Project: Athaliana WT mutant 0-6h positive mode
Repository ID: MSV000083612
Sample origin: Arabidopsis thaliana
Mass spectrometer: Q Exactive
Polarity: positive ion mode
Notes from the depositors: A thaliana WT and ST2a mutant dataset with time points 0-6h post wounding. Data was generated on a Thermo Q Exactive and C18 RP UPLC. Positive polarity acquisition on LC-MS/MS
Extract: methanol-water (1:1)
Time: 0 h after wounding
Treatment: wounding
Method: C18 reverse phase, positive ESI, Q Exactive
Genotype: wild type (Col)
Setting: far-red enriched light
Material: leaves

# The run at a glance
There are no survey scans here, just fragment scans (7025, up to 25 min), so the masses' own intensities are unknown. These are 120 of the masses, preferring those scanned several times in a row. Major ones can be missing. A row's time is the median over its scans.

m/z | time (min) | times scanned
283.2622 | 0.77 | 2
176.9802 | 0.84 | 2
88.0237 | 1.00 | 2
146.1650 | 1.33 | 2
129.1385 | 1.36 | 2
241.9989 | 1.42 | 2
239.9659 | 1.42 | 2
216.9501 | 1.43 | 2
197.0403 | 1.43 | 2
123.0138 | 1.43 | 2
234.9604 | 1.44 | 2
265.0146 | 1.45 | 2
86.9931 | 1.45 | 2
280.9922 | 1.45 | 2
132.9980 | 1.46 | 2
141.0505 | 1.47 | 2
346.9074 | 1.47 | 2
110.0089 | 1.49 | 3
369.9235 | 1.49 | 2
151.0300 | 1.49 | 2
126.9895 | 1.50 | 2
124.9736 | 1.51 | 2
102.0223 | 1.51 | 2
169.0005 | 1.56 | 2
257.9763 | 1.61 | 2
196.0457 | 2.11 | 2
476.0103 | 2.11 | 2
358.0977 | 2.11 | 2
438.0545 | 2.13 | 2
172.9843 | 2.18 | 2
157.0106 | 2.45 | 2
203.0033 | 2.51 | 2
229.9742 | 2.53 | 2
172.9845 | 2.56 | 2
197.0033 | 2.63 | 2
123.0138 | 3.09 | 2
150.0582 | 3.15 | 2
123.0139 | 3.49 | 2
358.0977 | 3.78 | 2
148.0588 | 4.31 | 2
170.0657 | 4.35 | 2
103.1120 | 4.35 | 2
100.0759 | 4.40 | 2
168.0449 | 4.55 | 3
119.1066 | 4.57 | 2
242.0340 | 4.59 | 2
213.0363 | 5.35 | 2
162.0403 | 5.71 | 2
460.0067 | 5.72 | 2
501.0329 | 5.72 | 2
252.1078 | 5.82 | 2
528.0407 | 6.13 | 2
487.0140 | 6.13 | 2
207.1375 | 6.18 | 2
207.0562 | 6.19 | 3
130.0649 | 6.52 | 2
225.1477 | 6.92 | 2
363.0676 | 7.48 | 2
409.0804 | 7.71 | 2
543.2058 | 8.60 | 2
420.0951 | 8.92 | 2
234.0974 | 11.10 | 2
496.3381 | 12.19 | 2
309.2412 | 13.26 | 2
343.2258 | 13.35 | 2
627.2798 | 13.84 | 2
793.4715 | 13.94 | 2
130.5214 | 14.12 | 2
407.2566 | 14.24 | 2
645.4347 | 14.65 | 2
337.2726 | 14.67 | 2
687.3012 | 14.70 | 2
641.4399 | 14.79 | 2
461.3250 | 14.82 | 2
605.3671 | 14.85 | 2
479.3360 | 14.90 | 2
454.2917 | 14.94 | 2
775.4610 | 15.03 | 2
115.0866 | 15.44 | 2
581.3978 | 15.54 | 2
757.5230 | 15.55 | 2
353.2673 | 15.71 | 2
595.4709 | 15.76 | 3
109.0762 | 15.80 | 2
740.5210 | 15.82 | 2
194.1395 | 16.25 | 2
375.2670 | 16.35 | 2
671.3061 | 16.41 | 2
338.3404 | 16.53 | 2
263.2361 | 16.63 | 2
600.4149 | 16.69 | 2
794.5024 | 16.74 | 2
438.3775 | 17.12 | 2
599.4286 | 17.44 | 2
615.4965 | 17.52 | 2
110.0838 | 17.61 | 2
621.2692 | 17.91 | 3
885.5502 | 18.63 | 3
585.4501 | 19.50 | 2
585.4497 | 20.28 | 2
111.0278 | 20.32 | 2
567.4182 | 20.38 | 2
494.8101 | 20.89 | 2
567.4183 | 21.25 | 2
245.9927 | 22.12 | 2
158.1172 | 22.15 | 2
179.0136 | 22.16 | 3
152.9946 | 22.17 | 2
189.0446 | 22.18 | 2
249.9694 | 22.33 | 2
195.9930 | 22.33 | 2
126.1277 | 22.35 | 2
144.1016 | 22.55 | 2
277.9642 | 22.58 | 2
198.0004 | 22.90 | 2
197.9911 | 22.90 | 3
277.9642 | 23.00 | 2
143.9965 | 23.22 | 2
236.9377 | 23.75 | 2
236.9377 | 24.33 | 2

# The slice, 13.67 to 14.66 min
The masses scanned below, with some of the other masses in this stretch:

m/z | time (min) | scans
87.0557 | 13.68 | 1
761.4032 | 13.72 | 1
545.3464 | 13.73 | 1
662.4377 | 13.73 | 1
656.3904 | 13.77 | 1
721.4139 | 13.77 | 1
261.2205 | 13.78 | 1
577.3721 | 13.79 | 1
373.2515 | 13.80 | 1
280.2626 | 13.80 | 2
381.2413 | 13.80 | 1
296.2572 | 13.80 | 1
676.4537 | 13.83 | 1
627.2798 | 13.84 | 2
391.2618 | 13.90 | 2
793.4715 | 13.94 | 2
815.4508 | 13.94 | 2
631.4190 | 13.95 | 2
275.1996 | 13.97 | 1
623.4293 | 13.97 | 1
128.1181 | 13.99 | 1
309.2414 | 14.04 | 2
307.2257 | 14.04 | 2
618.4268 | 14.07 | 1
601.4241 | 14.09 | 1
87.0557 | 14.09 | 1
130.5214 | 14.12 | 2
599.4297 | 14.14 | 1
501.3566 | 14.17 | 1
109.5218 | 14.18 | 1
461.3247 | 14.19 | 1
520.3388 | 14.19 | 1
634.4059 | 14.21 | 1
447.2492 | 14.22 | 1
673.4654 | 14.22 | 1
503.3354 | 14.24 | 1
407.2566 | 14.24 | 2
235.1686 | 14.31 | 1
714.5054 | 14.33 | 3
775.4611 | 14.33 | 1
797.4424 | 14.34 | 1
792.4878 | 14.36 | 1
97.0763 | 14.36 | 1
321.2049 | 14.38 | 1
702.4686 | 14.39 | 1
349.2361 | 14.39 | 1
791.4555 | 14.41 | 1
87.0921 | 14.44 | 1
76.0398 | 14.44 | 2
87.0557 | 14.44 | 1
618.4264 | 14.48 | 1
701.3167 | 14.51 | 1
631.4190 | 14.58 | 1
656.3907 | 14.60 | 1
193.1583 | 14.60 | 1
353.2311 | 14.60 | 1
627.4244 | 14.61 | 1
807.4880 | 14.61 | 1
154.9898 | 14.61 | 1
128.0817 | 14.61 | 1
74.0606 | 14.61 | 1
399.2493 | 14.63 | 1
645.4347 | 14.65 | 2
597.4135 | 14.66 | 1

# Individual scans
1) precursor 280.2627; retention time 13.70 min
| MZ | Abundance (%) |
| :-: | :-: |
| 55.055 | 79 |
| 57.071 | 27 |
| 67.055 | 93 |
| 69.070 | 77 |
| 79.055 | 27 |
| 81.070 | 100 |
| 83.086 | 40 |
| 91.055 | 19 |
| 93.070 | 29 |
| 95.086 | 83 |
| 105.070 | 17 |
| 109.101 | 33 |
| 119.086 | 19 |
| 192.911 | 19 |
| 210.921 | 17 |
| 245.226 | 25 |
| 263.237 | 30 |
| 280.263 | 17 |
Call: The ion is C18H34NO+. Class: Fatty Acyls.
Assigned peaks: m/z 55.055 C4H7+ | m/z 57.071 C4H9+ | m/z 67.055 C5H7+ | m/z 69.070 C5H9+ | m/z 79.055 C6H7+ | m/z 81.070 C6H9+ | m/z 83.086 C6H11+ | m/z 91.055 C7H7+ | m/z 93.070 C7H9+ | m/z 95.086 C7H11+ | m/z 105.070 C8H9+ | m/z 109.101 C8H13+ | m/z 119.086 C9H11+ | m/z 245.226 C18H29+ | m/z 263.237 C18H31O+ | m/z 280.263 C18H34NO+ precursor

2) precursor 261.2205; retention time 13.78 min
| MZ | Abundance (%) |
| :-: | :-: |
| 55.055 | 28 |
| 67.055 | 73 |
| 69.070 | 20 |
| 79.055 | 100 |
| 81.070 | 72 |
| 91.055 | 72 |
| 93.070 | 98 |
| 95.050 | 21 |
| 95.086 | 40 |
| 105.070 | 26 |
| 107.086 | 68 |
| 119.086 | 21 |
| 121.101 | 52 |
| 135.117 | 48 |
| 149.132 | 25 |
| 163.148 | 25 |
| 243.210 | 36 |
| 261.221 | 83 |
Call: The ion is C18H29O+.
Assigned peaks: m/z 55.055 C4H7+ | m/z 67.055 C5H7+ | m/z 69.070 C5H9+ | m/z 79.055 C6H7+ | m/z 81.070 C6H9+ | m/z 91.055 C7H7+ | m/z 93.070 C7H9+ | m/z 95.050 C6H7O+ | m/z 95.086 C7H11+ | m/z 105.070 C8H9+ | m/z 107.086 C8H11+ | m/z 119.086 C9H11+ | m/z 121.101 C9H13+ | m/z 135.117 C10H15+ | m/z 149.132 C11H17+ | m/z 163.148 C12H19+ | m/z 261.221 C18H29O+ precursor

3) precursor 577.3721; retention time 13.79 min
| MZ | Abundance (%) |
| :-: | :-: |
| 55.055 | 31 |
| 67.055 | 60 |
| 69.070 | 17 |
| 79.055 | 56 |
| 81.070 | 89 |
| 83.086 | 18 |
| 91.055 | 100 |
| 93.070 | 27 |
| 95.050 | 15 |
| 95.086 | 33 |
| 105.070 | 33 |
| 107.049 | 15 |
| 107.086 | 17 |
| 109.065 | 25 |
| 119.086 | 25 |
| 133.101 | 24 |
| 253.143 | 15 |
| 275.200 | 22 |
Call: Ion formula probably C33H53O8+. Another ion of the same compound would help confirm this.
Assigned peaks: m/z 55.055 C4H7+ | m/z 67.055 C5H7+ | m/z 69.070 C5H9+ | m/z 79.055 C6H7+ | m/z 81.070 C6H9+ | m/z 83.086 C6H11+ | m/z 91.055 C7H7+ | m/z 93.070 C7H9+ | m/z 95.050 C6H7O+ | m/z 95.086 C7H11+ | m/z 105.070 C8H9+ | m/z 107.049 C7H7O+ | m/z 107.086 C8H11+ | m/z 109.065 C7H9O+ | m/z 119.086 C9H11+ | m/z 133.101 C10H13+

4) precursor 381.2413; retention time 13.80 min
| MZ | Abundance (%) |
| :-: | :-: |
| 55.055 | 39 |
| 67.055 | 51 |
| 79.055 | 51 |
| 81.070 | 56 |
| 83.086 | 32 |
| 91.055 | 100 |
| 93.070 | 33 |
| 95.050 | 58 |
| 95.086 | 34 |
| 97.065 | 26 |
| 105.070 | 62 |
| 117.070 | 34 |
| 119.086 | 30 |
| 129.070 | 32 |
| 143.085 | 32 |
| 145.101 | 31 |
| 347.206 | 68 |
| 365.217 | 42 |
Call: Ion formula probably C25H33O3+.
Assigned peaks: m/z 55.055 C4H7+ | m/z 67.055 C5H7+ | m/z 79.055 C6H7+ | m/z 81.070 C6H9+ | m/z 83.086 C6H11+ | m/z 91.055 C7H7+ | m/z 93.070 C7H9+ | m/z 95.050 C6H7O+ | m/z 95.086 C7H11+ | m/z 97.065 C6H9O+ | m/z 105.070 C8H9+ | m/z 117.070 C9H9+ | m/z 119.086 C9H11+ | m/z 129.070 C10H9+ | m/z 143.085 C11H11+ | m/z 145.101 C11H13+

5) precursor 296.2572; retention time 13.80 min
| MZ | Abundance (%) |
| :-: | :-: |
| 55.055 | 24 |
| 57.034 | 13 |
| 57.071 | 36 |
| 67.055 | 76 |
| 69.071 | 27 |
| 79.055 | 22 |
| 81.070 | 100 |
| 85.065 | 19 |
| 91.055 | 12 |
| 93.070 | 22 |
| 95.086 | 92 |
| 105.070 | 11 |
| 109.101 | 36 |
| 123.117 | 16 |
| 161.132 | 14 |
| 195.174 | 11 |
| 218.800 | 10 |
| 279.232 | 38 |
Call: The ion is C18H34NO2+.
Assigned peaks: m/z 55.055 C4H7+ | m/z 57.034 C3H5O+ | m/z 57.071 C4H9+ | m/z 67.055 C5H7+ | m/z 69.071 C5H9+ | m/z 79.055 C6H7+ | m/z 81.070 C6H9+ | m/z 85.065 C5H9O+ | m/z 91.055 C7H7+ | m/z 93.070 C7H9+ | m/z 95.086 C7H11+ | m/z 105.070 C8H9+ | m/z 109.101 C8H13+ | m/z 123.117 C9H15+ | m/z 161.132 C12H17+ | m/z 195.174 C13H23O+ | m/z 279.232 C18H31O2+

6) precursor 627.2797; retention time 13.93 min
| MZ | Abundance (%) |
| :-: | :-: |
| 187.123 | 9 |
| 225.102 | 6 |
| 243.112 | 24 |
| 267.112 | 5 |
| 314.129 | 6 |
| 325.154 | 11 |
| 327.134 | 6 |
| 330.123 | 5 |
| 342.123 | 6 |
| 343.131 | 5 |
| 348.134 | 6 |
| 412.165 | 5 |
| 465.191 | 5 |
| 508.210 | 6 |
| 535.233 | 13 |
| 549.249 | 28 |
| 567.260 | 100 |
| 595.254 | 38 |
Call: Ion C35H39N4O7+, likely [M+H]+ of C35H38N4O7; structure open. Class: Tetrapyrroles and derivatives.
Assigned peaks: m/z 187.123 C12H15N2+ | m/z 225.102 C14H13N2O+ | m/z 267.112 C16H15N2O2+ | m/z 314.129 C20H16N3O+ | m/z 325.154 C16H23NO6+• | m/z 327.134 C18H19N2O4+ | m/z 330.123 C20H16N3O2+ | m/z 342.123 C21H16N3O2+ | m/z 343.131 C18H19N2O5+ | m/z 348.134 C20H18N3O3+ | m/z 412.165 C25H22N3O3+ | m/z 465.191 C27H29O7+ | m/z 508.210 C27H30N3O7+ | m/z 567.260 C33H35N4O5+ | m/z 595.254 C34H35N4O6+

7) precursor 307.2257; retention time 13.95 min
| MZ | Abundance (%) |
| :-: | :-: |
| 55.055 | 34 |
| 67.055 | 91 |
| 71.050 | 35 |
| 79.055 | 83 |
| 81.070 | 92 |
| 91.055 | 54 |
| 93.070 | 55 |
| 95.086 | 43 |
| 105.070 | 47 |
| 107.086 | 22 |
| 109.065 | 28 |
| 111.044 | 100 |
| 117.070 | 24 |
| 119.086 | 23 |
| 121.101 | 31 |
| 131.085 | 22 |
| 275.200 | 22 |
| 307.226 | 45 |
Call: The ion is C19H31O3+. May be an in-source fragment.
Assigned peaks: m/z 55.055 C4H7+ | m/z 67.055 C5H7+ | m/z 71.050 C4H7O+ | m/z 79.055 C6H7+ | m/z 81.070 C6H9+ | m/z 91.055 C7H7+ | m/z 93.070 C7H9+ | m/z 95.086 C7H11+ | m/z 105.070 C8H9+ | m/z 107.086 C8H11+ | m/z 109.065 C7H9O+ | m/z 111.044 C6H7O2+ | m/z 117.070 C9H9+ | m/z 119.086 C9H11+ | m/z 121.101 C9H13+ | m/z 131.085 C10H11+ | m/z 275.200 C18H27O2+ | m/z 307.226 C19H31O3+ precursor

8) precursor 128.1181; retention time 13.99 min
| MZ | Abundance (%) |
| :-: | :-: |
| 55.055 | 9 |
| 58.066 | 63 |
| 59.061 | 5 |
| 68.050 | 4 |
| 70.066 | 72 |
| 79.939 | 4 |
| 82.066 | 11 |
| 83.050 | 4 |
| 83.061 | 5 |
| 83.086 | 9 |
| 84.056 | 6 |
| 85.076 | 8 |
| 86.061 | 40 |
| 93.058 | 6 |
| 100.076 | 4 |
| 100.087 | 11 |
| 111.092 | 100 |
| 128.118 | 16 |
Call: The ion is C6H14N3+.
Structure candidates for C6H13N3 [M+H]+, most likely first: 3-(3-aminopropylamino)propanenitrile, N#CCCNCCCN, p=10% | (2-methyl-1,4,5,6-tetrahydropyrimidin-6-yl)methanamine, CC1=NCCC(CN)N1, p=6% | none of these, p=84%
Assigned peaks: m/z 55.055 C4H7+ | m/z 58.066 C3H8N+ | m/z 59.061 C2H7N2+ | m/z 68.050 C4H6N+ | m/z 70.066 C4H8N+ | m/z 82.066 C5H8N+ | m/z 83.061 C4H7N2+ | m/z 84.056 C3H6N3+ | m/z 85.076 C4H9N2+ | m/z 100.087 C4H10N3+ | m/z 111.092 C6H11N2+ | m/z 128.118 C6H14N3+ precursor

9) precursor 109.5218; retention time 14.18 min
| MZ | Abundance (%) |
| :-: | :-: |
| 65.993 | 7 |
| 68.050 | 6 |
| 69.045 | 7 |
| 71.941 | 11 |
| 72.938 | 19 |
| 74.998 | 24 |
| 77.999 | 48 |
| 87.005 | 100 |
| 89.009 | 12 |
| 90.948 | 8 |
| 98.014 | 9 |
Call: No confident match or formula.

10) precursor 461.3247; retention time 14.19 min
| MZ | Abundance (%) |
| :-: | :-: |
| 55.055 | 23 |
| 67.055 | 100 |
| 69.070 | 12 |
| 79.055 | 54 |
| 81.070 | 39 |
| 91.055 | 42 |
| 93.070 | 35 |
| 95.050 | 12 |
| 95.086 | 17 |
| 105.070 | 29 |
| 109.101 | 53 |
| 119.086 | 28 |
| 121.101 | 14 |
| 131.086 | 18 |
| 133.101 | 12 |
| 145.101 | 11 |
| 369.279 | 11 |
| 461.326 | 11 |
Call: The ion is C28H45O5+.
Assigned peaks: m/z 55.055 C4H7+ | m/z 67.055 C5H7+ | m/z 69.070 C5H9+ | m/z 79.055 C6H7+ | m/z 81.070 C6H9+ | m/z 91.055 C7H7+ | m/z 93.070 C7H9+ | m/z 95.050 C6H7O+ | m/z 95.086 C7H11+ | m/z 105.070 C8H9+ | m/z 109.101 C8H13+ | m/z 119.086 C9H11+ | m/z 121.101 C9H13+ | m/z 131.086 C10H11+ | m/z 133.101 C10H13+ | m/z 145.101 C11H13+ | m/z 369.279 C25H37O2+ | m/z 461.326 C28H45O5+ precursor

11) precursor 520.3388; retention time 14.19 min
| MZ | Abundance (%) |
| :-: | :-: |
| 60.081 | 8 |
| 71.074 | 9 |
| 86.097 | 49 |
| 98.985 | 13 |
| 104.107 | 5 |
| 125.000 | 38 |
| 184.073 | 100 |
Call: Level 3: LPC 18:2 | C26H50NO7P | [M+H]+.
Assigned peaks: m/z 60.081 C3H10N+ | m/z 86.097 C5H12N+ | m/z 98.985 H4O4P+ | m/z 104.107 C5H14NO+ | m/z 125.000 C2H6O4P+ | m/z 184.073 C5H15NO4P+

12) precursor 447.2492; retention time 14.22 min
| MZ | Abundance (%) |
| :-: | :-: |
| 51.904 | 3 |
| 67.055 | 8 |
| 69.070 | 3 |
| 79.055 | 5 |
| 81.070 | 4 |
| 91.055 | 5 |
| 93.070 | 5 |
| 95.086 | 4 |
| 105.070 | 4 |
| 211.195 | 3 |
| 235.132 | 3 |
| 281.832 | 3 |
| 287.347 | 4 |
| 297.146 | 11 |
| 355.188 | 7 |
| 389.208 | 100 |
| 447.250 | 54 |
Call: Fragments with one fitting formula: 91.055 C7H7+, 67.055 C5H7+.

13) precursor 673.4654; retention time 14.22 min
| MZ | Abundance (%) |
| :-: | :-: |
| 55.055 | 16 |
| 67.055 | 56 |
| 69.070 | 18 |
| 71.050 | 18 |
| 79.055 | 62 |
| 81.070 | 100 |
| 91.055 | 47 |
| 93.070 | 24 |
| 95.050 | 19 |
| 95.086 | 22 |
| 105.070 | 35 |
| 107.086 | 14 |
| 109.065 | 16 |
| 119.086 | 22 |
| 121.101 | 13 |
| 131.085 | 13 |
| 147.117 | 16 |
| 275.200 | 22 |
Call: Ion formula probably C40H65O8+.
Assigned peaks: m/z 55.055 C4H7+ | m/z 67.055 C5H7+ | m/z 69.070 C5H9+ | m/z 71.050 C4H7O+ | m/z 79.055 C6H7+ | m/z 81.070 C6H9+ | m/z 91.055 C7H7+ | m/z 93.070 C7H9+ | m/z 95.050 C6H7O+ | m/z 95.086 C7H11+ | m/z 105.070 C8H9+ | m/z 107.086 C8H11+ | m/z 109.065 C7H9O+ | m/z 119.086 C9H11+ | m/z 121.101 C9H13+ | m/z 131.085 C10H11+ | m/z 147.117 C11H15+ | m/z 275.200 C18H27O2+

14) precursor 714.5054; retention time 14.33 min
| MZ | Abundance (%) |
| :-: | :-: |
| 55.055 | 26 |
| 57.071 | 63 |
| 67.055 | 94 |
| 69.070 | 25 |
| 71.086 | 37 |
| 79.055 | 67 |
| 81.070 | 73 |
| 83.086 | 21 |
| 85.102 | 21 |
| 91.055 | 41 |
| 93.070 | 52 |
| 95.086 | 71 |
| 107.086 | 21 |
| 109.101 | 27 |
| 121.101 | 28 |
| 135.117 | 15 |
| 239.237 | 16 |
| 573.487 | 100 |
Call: Fragments are those of a phosphatidylethanolamine. Mass fits PE 34:3, C39H72NO8P, as [M+H]+.
Assigned peaks: m/z 55.055 C4H7+ | m/z 57.071 C4H9+ | m/z 67.055 C5H7+ | m/z 69.070 C5H9+ | m/z 71.086 C5H11+ | m/z 79.055 C6H7+ | m/z 81.070 C6H9+ | m/z 83.086 C6H11+ | m/z 85.102 C6H13+ | m/z 91.055 C7H7+ | m/z 93.070 C7H9+ | m/z 95.086 C7H11+ | m/z 107.086 C8H11+ | m/z 109.101 C8H13+ | m/z 121.101 C9H13+ | m/z 135.117 C10H15+ | m/z 239.237 C16H31O+ | m/z 573.487 C37H65O4+

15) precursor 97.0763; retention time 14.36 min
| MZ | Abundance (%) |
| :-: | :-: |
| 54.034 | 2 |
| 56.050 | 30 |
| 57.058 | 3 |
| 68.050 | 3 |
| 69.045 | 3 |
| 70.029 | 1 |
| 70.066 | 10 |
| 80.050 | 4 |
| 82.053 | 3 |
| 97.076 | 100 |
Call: The ion is C5H9N2+.
Assigned peaks: m/z 54.034 C3H4N+ | m/z 56.050 C3H6N+ | m/z 68.050 C4H6N+ | m/z 69.045 C3H5N2+ | m/z 70.066 C4H8N+ | m/z 80.050 C5H6N+ | m/z 97.076 C5H9N2+ precursor

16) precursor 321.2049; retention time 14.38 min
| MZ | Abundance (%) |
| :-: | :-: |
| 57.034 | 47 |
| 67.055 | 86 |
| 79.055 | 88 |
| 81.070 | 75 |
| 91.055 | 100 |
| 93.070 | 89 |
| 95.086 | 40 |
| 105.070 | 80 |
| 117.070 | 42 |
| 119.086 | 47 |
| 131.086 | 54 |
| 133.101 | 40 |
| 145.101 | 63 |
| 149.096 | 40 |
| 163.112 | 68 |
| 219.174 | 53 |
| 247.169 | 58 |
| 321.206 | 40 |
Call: The ion is C19H29O4+.
Assigned peaks: m/z 57.034 C3H5O+ | m/z 67.055 C5H7+ | m/z 79.055 C6H7+ | m/z 81.070 C6H9+ | m/z 91.055 C7H7+ | m/z 93.070 C7H9+ | m/z 95.086 C7H11+ | m/z 105.070 C8H9+ | m/z 117.070 C9H9+ | m/z 119.086 C9H11+ | m/z 131.086 C10H11+ | m/z 133.101 C10H13+ | m/z 145.101 C11H13+ | m/z 149.096 C10H13O+ | m/z 163.112 C11H15O+ | m/z 219.174 C15H23O+ | m/z 247.169 C16H23O2+ | m/z 321.206 C19H29O4+ precursor

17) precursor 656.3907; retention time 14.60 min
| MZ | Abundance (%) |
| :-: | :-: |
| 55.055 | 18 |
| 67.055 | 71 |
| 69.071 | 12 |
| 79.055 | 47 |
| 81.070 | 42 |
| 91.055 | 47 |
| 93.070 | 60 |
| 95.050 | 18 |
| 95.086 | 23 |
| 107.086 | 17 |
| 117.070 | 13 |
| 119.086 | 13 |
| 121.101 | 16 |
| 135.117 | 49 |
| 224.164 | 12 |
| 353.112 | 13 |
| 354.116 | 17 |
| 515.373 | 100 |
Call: Ion formula probably C34H59NO9P+.
Assigned peaks: m/z 55.055 C4H7+ | m/z 67.055 C5H7+ | m/z 69.071 C5H9+ | m/z 79.055 C6H7+ | m/z 81.070 C6H9+ | m/z 91.055 C7H7+ | m/z 93.070 C7H9+ | m/z 95.050 C6H7O+ | m/z 95.086 C7H11+ | m/z 107.086 C8H11+ | m/z 117.070 C9H9+ | m/z 119.086 C9H11+ | m/z 121.101 C9H13+ | m/z 135.117 C10H15+

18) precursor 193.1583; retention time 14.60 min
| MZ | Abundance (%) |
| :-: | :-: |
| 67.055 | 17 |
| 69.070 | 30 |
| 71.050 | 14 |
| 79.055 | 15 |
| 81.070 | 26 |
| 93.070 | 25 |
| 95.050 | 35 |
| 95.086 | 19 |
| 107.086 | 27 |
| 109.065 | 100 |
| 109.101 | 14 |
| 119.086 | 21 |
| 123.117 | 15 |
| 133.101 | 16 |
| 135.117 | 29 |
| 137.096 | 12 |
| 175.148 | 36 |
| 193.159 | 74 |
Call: The ion is C13H21O+.
Structure candidates for C13H20O [M+H]+, most likely first: Ionone, CC(=O)C=CC1C(C)=CCCC1(C)C, p=39% | pseudoionone, CC(=O)C=CC=C(C)CCC=C(C)C, p=10% | 7-methyl-4-propan-2-yl-1,3,3a,4,5,7a-hexahydroinden-2-one, CC1=CCC(C(C)C)C2CC(=O)CC12, p=4% | none of these, p=47%
Assigned peaks: m/z 67.055 C5H7+ | m/z 69.070 C5H9+ | m/z 71.050 C4H7O+ | m/z 79.055 C6H7+ | m/z 81.070 C6H9+ | m/z 93.070 C7H9+ | m/z 95.050 C6H7O+ | m/z 95.086 C7H11+ | m/z 107.086 C8H11+ | m/z 109.065 C7H9O+ | m/z 109.101 C8H13+ | m/z 119.086 C9H11+ | m/z 123.117 C9H15+ | m/z 133.101 C10H13+ | m/z 135.117 C10H15+ | m/z 137.096 C9H13O+ | m/z 175.148 C13H19+ | m/z 193.159 C13H21O+ precursor

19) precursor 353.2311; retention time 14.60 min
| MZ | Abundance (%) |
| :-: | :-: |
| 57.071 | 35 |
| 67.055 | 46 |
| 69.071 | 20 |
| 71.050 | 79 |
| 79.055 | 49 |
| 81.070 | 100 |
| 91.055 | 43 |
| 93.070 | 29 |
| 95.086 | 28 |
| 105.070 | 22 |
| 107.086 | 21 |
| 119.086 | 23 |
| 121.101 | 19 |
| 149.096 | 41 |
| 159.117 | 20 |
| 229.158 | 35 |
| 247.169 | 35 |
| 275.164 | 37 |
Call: The ion is C20H33O5+.
Assigned peaks: m/z 57.071 C4H9+ | m/z 67.055 C5H7+ | m/z 69.071 C5H9+ | m/z 71.050 C4H7O+ | m/z 79.055 C6H7+ | m/z 81.070 C6H9+ | m/z 91.055 C7H7+ | m/z 93.070 C7H9+ | m/z 95.086 C7H11+ | m/z 105.070 C8H9+ | m/z 107.086 C8H11+ | m/z 119.086 C9H11+ | m/z 121.101 C9H13+ | m/z 149.096 C10H13O+ | m/z 159.117 C12H15+ | m/z 247.169 C16H23O2+ | m/z 275.164 C17H23O3+

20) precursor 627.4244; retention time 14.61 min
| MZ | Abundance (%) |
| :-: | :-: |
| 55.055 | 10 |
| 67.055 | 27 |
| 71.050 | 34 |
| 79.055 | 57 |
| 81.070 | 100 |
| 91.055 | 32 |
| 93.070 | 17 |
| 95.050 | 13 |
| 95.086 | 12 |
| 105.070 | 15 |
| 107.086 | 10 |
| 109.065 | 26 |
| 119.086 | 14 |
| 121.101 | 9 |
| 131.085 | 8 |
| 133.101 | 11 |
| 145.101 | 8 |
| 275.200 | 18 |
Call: Ion formula probably C38H59O7+. Another ion of the same compound would help confirm this.
Assigned peaks: m/z 55.055 C4H7+ | m/z 67.055 C5H7+ | m/z 71.050 C4H7O+ | m/z 79.055 C6H7+ | m/z 81.070 C6H9+ | m/z 91.055 C7H7+ | m/z 93.070 C7H9+ | m/z 95.050 C6H7O+ | m/z 95.086 C7H11+ | m/z 105.070 C8H9+ | m/z 107.086 C8H11+ | m/z 109.065 C7H9O+ | m/z 119.086 C9H11+ | m/z 121.101 C9H13+ | m/z 131.085 C10H11+ | m/z 133.101 C10H13+ | m/z 145.101 C11H13+ | m/z 275.200 C18H27O2+

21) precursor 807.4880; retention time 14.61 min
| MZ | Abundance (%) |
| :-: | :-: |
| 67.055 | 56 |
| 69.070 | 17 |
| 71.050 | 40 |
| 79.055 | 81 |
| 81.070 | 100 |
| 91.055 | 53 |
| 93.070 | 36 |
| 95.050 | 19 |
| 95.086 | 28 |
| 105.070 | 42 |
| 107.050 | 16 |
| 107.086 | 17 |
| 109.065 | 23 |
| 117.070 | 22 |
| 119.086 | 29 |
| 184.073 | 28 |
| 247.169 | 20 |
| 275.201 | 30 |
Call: Fragments with one fitting formula: 119.086 C9H11+, 117.070 C9H9+, 109.065 C7H9O+, 107.086 C8H11+, 107.050 C7H7O+, 105.070 C8H9+, 95.086 C7H11+, 95.050 C6H7O+, 93.070 C7H9+, 91.055 C7H7+, 81.070 C6H9+, 79.055 C6H7+, 71.050 C4H7O+, 69.070 C5H9+, 67.055 C5H7+. Possible markers: 91.055 (benzyl or tropylium).

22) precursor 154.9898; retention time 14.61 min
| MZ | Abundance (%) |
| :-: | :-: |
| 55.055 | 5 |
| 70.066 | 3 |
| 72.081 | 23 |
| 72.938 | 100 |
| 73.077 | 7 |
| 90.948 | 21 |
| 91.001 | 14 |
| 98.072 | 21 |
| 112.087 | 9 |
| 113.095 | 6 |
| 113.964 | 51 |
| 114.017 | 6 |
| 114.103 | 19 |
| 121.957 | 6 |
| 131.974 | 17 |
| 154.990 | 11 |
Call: Reads as iron adduct ion (FeC4H7N2O+).

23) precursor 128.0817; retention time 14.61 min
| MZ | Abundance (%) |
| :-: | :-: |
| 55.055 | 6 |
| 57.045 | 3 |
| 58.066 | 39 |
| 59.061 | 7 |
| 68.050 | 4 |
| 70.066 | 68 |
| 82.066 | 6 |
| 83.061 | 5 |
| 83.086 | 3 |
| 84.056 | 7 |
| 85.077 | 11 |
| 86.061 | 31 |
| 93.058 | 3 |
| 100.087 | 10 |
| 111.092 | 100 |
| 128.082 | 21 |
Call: Ion formula probably C5H10N3O+.
Assigned peaks: m/z 55.055 C4H7+ | m/z 58.066 C3H8N+ | m/z 59.061 C2H7N2+ | m/z 68.050 C4H6N+ | m/z 70.066 C4H8N+ | m/z 83.061 C4H7N2+ | m/z 84.056 C3H6N3+ | m/z 85.077 C4H9N2+ | m/z 86.061 C4H8NO+ | m/z 100.087 C4H10N3+ | m/z 128.082 C5H10N3O+ precursor

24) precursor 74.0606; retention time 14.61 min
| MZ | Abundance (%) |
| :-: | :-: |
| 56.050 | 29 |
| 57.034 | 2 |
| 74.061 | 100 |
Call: The ion is C3H8NO+.
Structure candidates for C3H7NO [M+H]+, most likely first: N-Methylacetamide, CNC(C)=O, p=17% | Acetone oxime, CC(C)=NO, p=7% | 3-methylaziridin-2-ol, CC1NC1O, p=4% | Oxazolidine, C1COCN1, p=3% | none of these, p=69%
Assigned peaks: m/z 56.050 C3H6N+ | m/z 57.034 C3H5O+ | m/z 74.061 C3H8NO+ precursor

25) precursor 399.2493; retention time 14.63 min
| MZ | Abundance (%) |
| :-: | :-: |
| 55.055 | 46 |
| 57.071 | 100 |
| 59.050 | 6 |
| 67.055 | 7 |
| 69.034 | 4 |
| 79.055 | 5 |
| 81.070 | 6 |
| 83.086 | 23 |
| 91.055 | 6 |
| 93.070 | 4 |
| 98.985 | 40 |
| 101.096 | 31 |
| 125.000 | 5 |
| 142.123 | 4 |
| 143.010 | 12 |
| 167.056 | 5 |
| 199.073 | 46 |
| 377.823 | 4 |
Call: Level 2: Tri(butoxyethyl)phosphate | C18H39O7P | [M+H]+ | O(CCOCCCC)P(=O)(OCCOCCCC)OCCOCCCC Isomers are not excluded. Class: Organic acids and derivatives / Organic phosphoric acids and derivatives.
Assigned peaks: m/z 55.055 C4H7+ | m/z 57.071 C4H9+ | m/z 59.050 C3H7O+ | m/z 83.086 C6H11+ | m/z 98.985 H4O4P+ | m/z 101.096 C6H13O+ | m/z 125.000 C2H6O4P+ | m/z 143.010 C2H8O5P+ | m/z 199.073 C6H16O5P+

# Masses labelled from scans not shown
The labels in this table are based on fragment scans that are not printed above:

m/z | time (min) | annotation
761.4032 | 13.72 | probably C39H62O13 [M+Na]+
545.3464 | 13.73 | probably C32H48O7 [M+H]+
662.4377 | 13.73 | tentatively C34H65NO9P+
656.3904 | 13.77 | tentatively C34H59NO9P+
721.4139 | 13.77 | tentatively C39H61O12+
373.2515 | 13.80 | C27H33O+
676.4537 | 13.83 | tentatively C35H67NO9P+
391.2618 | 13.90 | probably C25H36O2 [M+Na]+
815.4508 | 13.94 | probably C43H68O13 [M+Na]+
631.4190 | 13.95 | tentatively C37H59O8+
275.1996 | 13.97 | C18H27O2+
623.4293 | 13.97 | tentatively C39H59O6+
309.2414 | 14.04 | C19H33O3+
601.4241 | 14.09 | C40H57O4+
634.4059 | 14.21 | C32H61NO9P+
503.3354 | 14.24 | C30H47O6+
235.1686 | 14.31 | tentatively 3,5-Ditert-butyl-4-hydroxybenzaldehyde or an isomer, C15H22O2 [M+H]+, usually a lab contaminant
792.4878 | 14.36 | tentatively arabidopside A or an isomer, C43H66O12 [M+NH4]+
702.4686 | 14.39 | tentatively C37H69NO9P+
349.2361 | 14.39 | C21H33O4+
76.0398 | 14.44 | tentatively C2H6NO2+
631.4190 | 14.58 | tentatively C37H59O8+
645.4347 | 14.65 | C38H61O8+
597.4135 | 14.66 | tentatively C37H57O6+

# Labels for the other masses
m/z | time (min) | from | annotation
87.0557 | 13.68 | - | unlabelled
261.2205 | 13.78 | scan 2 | C18H29O+
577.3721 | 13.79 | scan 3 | tentatively C33H53O8+
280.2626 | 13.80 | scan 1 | C18H34NO+
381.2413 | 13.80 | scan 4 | tentatively C25H33O3+
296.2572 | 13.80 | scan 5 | C18H34NO2+
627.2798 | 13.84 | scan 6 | probably C35H38N4O7 [M+H]+
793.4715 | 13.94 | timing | probably [M+H]+ of the molecule that gives 815.4508 (C43H68O13)
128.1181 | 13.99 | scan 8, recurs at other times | C6H14N3+ (perhaps background, or a peak's tail)
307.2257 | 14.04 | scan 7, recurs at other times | C19H31O3+ (perhaps background, or a peak's tail)
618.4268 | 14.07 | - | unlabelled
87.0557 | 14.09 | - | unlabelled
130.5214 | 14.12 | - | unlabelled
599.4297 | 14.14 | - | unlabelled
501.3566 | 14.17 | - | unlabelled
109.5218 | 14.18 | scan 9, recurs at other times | unlabelled (perhaps background, or a peak's tail)
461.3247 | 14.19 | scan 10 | C28H45O5+
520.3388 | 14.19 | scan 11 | LPC 18:2, C26H50NO7P [M+H]+
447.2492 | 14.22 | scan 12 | unlabelled
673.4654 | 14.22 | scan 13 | tentatively C40H65O8+
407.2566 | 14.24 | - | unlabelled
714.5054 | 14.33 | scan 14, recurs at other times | PE 34:3, C39H72NO8P [M+H]+ (perhaps background, or a peak's tail)
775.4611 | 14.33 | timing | probably [M+H]+ of the molecule that gives 792.4878 (tentatively arabidopside A or an isomer)
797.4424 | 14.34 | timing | probably [M+Na]+ of the molecule that gives 792.4878 (tentatively arabidopside A or an isomer)
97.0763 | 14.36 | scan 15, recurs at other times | C5H9N2+ (perhaps background, or a peak's tail)
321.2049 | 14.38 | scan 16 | C19H29O4+
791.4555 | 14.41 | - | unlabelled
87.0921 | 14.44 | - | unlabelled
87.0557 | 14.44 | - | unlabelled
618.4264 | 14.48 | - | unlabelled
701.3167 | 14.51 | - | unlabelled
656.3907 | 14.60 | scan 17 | tentatively C34H59NO9P+
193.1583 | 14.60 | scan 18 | C13H21O+
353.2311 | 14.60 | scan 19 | C20H33O5+
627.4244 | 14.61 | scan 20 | tentatively C38H59O7+
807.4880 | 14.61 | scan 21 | unlabelled
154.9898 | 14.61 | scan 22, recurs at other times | probably an iron adduct ion (perhaps background, or a peak's tail)
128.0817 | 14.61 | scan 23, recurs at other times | tentatively C5H10N3O+ (perhaps background, or a peak's tail)
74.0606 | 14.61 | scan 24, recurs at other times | C3H8NO+ (perhaps background, or a peak's tail)
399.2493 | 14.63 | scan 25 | putatively Tri(butoxyethyl)phosphate, C18H39O7P [M+H]+, usually a lab contaminant

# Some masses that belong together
- At 13.94 min, 2 masses probably come from one molecule, C43H68O13: 815.4508 [M+Na]+ and 793.4715 [M+H]+.
- At 14.36 min, 3 masses probably come from one molecule, tentatively arabidopside A or an isomer (C43H66O12): 792.4878 [M+NH4]+, 775.4611 [M+H]+ and 797.4424 [M+Na]+.